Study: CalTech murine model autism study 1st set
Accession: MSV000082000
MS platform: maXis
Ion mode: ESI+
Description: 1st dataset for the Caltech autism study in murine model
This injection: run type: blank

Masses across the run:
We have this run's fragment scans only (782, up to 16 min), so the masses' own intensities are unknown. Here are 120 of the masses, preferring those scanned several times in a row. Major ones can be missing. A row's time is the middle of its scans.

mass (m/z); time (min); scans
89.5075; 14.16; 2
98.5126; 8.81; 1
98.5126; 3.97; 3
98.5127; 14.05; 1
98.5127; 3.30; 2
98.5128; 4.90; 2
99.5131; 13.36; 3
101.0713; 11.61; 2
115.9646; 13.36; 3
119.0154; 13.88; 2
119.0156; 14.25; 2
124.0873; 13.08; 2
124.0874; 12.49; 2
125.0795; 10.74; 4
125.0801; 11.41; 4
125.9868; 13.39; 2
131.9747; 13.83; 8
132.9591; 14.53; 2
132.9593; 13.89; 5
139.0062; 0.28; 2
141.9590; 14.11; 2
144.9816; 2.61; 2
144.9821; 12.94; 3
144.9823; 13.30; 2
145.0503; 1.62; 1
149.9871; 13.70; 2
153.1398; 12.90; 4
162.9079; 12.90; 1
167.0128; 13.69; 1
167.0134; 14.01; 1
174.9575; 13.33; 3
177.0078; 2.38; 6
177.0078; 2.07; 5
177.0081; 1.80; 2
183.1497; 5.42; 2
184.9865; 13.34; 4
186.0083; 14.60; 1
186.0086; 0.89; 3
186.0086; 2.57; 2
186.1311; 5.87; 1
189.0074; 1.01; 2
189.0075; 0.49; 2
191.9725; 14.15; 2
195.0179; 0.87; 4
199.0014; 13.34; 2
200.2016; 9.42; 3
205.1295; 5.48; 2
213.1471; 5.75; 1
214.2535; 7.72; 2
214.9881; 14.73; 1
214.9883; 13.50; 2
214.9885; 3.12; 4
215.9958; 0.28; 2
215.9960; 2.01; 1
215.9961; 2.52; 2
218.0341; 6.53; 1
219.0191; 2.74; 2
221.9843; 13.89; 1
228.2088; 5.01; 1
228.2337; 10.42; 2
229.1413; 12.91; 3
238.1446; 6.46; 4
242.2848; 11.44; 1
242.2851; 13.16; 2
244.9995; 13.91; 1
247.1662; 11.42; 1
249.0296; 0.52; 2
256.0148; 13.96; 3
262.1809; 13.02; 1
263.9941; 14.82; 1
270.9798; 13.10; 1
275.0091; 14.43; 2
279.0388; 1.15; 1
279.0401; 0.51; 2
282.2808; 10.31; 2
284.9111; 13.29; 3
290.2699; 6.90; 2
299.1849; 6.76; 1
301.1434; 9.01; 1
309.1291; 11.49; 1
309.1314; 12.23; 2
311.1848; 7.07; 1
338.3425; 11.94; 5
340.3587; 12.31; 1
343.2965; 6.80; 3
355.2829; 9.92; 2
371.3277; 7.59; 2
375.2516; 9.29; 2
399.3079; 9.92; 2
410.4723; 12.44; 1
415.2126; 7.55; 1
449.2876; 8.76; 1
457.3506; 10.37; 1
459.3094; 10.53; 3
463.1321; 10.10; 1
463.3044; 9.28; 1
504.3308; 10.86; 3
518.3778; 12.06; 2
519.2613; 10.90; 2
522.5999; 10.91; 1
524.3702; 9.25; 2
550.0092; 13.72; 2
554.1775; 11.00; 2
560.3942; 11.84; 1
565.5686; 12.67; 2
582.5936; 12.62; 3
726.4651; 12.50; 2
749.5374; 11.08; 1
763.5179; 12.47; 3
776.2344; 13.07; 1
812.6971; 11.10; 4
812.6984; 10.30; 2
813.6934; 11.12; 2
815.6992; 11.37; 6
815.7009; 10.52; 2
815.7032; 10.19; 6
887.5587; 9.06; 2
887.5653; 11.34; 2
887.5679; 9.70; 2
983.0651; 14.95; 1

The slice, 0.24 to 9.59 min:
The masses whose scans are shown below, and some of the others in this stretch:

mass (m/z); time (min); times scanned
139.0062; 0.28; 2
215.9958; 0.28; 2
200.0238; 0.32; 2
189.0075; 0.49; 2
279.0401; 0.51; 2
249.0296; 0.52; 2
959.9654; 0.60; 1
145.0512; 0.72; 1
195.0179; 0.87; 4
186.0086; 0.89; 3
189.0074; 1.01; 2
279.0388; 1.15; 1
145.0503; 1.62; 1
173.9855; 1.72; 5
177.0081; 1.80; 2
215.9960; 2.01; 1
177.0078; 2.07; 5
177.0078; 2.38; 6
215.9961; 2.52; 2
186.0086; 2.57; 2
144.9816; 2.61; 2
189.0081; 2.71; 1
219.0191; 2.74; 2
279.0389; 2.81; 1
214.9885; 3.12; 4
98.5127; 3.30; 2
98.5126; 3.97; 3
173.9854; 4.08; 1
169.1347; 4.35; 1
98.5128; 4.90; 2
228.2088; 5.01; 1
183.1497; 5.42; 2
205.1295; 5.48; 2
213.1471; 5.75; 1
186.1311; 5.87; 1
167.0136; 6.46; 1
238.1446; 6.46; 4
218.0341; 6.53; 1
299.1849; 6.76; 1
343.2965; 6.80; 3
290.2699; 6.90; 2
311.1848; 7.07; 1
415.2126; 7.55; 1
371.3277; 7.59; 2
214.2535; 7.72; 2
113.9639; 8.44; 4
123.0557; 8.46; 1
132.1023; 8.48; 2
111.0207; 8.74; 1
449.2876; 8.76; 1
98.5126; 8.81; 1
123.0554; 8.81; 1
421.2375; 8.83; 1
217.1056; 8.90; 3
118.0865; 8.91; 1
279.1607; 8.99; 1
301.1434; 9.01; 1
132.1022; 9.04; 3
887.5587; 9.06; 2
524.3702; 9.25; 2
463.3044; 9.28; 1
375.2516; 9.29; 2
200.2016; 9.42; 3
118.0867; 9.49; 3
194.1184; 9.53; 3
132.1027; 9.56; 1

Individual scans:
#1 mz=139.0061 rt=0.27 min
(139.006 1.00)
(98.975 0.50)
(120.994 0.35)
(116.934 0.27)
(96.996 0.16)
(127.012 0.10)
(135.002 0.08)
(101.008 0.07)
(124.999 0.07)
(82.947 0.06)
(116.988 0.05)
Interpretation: Best ion formula, uncertain: C3H7O4S+.
Peak assignments: 139.006 C3H7O4S+ precursor; 120.994 C3H5O3S+ loss of H2O; 98.975 H3O4S+ loss of C3H4; 96.996 CH5O3S+ loss of C2H2O

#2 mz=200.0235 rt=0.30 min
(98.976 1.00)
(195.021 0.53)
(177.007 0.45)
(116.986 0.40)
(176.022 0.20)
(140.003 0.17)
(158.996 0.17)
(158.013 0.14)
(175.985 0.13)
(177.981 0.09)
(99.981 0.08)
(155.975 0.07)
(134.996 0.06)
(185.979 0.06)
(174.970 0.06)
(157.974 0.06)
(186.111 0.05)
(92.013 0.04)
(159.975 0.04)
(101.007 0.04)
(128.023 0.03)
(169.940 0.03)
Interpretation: Likely calcium adduct ion: CaC6H10NO4+.

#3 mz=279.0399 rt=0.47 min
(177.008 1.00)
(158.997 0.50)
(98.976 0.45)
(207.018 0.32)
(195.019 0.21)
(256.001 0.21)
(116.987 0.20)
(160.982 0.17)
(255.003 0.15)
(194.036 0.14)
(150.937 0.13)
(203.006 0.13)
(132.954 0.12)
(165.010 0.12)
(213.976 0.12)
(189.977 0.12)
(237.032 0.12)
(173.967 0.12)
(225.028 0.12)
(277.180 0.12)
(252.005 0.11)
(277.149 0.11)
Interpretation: Precursor loses C6H10O5 to 116.987, C6H12O6 to 98.976. No formula scored well. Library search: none.

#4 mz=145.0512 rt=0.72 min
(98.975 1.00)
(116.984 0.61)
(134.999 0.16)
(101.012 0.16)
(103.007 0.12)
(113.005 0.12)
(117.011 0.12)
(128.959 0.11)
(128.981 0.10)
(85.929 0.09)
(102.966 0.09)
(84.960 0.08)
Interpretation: Likely inorganic or metal-containing ion. A better scan would help confirm this.

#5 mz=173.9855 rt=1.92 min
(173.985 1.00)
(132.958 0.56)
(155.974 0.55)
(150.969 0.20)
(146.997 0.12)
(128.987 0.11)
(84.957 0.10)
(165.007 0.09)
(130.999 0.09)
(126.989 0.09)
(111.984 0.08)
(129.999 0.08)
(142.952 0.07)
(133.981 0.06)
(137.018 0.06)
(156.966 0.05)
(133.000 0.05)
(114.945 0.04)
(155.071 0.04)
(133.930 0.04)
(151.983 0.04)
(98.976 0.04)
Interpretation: Ion formula C5H4NO4S+; adduct and structure open.
Peak assignments: 173.985 C5H4NO4S+ precursor; 132.958 C3HO4S+ loss of C2H3N; 128.987 C4H3NO2S+•; 126.989 C4HNO4+•; 111.984 C4H2NOS+ loss of CH2O3

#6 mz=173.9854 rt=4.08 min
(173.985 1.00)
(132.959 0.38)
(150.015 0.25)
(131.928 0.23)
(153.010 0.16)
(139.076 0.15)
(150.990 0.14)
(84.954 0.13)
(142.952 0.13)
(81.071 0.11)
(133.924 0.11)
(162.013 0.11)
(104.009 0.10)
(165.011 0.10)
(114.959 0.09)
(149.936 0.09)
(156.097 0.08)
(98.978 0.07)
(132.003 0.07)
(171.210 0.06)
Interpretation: No formula scored well. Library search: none.

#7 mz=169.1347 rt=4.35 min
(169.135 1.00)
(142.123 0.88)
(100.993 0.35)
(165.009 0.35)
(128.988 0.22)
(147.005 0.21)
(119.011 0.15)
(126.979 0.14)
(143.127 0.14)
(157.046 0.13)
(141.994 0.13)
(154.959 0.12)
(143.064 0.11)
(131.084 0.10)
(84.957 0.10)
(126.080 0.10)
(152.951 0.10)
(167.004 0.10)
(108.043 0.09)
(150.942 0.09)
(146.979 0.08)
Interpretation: Precursor loses HCN to 142.123. No formula scored well. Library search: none.

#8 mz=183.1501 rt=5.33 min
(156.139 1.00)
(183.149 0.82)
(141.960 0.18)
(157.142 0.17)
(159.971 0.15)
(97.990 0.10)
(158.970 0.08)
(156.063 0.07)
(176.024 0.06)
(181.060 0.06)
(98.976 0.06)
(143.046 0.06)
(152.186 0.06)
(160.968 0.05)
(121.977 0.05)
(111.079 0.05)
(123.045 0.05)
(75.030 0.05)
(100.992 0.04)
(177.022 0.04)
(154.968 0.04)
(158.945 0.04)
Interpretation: Ion formula C10H19N2O+; adduct and structure open. A better scan would help confirm this.

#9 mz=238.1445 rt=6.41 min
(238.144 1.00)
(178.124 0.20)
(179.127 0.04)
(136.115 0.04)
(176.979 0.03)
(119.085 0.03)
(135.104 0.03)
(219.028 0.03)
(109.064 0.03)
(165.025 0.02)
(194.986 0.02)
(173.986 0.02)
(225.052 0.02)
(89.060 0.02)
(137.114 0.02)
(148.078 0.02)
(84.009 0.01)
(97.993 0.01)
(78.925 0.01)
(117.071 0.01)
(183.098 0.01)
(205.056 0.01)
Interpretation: Best ion formula, uncertain: C13H20NO3+. A better scan would help confirm this.

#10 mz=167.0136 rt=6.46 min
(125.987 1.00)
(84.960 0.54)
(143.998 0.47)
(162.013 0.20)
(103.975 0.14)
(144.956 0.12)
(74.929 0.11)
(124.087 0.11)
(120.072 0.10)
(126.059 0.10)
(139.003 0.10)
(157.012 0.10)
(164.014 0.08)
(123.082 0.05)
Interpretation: Likely manganese adduct ion: MnC6H10NO+.

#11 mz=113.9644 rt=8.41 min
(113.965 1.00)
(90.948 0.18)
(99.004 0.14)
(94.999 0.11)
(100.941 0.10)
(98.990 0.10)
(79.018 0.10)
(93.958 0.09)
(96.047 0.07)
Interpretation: Likely iron adduct ion: FeC2H4NO+. A better scan would help confirm this.

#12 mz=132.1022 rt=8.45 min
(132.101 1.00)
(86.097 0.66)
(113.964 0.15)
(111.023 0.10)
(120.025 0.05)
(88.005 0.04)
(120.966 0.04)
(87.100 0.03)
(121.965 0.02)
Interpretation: Tentatively Leucine, CC(C)CC(N)C(=O)O or a related isomer (C6H13NO2, [M+H]+). Class: Carboxylic acids and derivatives. A better scan would help confirm this.
Peak assignments: 132.101 C6H14NO2+ precursor; 86.097 C5H12N+ loss of CH2O2

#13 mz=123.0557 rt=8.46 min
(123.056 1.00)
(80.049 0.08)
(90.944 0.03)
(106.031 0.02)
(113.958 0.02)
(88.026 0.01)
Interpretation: [M+H]+ of C6H6N2O; best candidate, uncertain: Nicotinamide, NC(=O)c1cccnc1.

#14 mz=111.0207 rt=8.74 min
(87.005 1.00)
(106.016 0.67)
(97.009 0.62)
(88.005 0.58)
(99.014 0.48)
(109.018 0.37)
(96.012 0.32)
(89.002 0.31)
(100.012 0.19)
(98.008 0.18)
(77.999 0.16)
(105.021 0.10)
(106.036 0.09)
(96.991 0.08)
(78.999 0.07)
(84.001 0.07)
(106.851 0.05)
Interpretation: Best ion formula, uncertain: C2H8O3P+. A better scan would help confirm this. Much of the strong signal is not assigned to this ion.

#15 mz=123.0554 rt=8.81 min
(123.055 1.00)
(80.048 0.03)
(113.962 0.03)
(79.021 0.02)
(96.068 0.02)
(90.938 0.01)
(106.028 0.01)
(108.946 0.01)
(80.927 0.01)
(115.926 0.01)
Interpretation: [M+H]+ of C6H6N2O; best candidate, uncertain: Nicotinamide, NC(=O)c1cccnc1.

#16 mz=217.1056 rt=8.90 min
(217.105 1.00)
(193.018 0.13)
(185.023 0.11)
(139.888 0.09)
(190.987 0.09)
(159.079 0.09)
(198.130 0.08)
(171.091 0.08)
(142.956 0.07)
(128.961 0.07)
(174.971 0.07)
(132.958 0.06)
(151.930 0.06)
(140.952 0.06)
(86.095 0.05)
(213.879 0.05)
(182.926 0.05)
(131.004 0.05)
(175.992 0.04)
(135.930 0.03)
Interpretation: Likely inorganic or metal-containing ion. A better scan would help confirm this.

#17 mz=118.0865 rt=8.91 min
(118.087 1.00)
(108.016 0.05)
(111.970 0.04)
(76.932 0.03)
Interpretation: Best ion formula, uncertain: C5H12NO2+.

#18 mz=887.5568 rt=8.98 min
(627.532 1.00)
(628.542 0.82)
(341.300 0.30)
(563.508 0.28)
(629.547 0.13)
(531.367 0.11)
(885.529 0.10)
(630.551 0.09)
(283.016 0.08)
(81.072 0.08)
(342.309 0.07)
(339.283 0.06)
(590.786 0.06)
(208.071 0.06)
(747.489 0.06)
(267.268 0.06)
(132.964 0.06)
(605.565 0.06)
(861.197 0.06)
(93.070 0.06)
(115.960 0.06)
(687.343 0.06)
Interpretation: Probably PI 38:4, C47H83O13P, as [M+H]+. A better scan would help confirm this.
Peak assignments: 687.343 C34H56O12P+; 628.542 C41H72O4+•; 627.532 C41H71O4+; 283.016 C15H8O4P+; 267.268 C18H35O+; 93.070 C7H9+

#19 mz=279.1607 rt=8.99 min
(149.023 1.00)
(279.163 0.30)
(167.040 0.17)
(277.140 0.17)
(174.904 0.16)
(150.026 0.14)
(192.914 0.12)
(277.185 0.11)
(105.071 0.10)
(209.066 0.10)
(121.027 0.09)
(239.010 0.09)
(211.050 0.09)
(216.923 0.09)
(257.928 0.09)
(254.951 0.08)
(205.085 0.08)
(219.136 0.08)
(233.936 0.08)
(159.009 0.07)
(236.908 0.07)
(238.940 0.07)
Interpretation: Ion formula C16H23O4+; adduct and structure open. A better scan would help confirm this.

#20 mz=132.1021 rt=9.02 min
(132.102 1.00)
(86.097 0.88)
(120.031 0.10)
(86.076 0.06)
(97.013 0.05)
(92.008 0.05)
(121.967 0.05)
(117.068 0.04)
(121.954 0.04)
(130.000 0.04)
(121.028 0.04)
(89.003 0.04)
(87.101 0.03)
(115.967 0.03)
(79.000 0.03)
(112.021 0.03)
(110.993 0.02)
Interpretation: Likely formula C6H13NO2 ([M+H]+, ion C6H14NO2+). Class: Carboxylic acids and derivatives. A better scan would help confirm this.
Chance of each structure for C6H13NO2 [M+H]+: Leucine, CC(C)CC(N)C(=O)O 47%; Isoleucine, CCC(C)C(N)C(=O)O 6%; other 47%
Peak assignments: 132.102 C6H14NO2+ precursor; 86.097 C5H12N+ loss of CH2O2

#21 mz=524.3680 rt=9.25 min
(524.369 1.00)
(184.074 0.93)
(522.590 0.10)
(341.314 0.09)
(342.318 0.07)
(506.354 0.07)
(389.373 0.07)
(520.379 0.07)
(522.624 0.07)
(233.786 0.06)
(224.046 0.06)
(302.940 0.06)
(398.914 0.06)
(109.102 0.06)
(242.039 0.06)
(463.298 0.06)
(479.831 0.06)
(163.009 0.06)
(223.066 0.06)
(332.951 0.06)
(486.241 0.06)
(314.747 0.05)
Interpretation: Ion formula C26H55NO7P+; adduct and structure open. A better scan would help confirm this.

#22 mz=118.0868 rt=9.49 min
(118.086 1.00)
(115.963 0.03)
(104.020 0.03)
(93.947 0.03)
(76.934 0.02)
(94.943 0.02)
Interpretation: Best ion formula, uncertain: C5H12NO2+.

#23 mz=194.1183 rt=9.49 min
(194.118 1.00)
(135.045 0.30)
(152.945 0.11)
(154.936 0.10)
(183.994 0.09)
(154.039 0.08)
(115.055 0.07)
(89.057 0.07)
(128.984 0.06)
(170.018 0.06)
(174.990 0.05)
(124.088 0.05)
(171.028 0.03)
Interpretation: Best ion formula, uncertain: C11H16NO2+. A better scan would help confirm this.

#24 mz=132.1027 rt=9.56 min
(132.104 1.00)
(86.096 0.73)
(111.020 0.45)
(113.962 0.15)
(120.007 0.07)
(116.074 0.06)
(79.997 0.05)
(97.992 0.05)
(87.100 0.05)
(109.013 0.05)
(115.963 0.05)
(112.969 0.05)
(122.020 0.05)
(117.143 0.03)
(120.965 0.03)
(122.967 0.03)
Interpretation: Precursor loses CH2O2 to 86.096. No formula scored well. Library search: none.

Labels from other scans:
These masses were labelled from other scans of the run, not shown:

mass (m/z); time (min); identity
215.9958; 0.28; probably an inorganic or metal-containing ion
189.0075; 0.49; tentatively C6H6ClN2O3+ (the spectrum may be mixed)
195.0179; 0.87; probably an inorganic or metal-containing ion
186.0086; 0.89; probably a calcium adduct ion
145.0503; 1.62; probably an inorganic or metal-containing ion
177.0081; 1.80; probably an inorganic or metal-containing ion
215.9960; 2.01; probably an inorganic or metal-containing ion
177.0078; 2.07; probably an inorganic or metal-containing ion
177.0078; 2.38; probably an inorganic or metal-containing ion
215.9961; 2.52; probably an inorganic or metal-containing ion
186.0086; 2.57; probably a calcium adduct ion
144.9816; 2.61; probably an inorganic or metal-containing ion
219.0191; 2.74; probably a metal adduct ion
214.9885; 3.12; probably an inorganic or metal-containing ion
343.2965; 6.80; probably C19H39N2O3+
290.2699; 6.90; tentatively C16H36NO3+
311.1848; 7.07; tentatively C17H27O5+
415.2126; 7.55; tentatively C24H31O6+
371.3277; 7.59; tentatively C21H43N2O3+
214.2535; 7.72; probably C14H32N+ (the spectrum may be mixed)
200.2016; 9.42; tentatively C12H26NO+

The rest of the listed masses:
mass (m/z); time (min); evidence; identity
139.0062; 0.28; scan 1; tentatively C3H7O4S+
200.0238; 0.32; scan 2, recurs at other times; probably a calcium adduct ion (perhaps background, or a peak's tail)
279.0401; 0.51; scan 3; unknown
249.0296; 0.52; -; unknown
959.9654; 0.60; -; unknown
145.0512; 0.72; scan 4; probably an inorganic or metal-containing ion
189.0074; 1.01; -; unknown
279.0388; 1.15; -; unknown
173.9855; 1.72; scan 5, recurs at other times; C5H4NO4S+ (perhaps background, or a peak's tail)
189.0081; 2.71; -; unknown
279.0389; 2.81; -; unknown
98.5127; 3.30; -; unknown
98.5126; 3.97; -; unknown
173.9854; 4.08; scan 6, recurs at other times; unknown (perhaps background, or a peak's tail)
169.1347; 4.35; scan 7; unknown
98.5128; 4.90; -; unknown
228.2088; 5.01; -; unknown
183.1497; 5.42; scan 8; probably C10H19N2O+
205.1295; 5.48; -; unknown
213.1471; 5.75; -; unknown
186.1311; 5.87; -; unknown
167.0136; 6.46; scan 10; probably a manganese adduct ion
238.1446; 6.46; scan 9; tentatively C13H20NO3+
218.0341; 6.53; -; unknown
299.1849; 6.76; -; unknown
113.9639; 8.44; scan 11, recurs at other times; probably an iron adduct ion (perhaps background, or a peak's tail)
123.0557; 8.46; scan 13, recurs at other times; tentatively Nicotinamide, C6H6N2O [M+H]+ (perhaps background, or a peak's tail)
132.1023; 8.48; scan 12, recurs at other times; tentatively Leucine or an isomer, C6H13NO2 [M+H]+ (perhaps background, or a peak's tail)
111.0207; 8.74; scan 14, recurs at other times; tentatively C2H8O3P+ (the spectrum may be mixed) (perhaps background, or a peak's tail)
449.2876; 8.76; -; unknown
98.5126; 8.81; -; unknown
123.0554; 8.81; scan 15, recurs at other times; tentatively Nicotinamide, C6H6N2O [M+H]+ (perhaps background, or a peak's tail)
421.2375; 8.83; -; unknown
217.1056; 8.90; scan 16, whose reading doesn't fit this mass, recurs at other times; unknown (perhaps background, or a peak's tail)
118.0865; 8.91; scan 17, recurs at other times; tentatively C5H12NO2+ (perhaps background, or a peak's tail)
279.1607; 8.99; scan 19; probably C16H23O4+
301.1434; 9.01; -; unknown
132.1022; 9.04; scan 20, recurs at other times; probably C6H13NO2 [M+H]+ (perhaps background, or a peak's tail)
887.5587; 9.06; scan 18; likely PI 38:4, C47H83O13P [M+H]+
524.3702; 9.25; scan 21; probably C26H55NO7P+
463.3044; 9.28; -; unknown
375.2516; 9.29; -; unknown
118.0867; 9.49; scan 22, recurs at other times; tentatively C5H12NO2+ (perhaps background, or a peak's tail)
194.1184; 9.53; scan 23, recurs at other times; tentatively C11H16NO2+ (perhaps background, or a peak's tail)
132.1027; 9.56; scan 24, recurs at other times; unknown (perhaps background, or a peak's tail)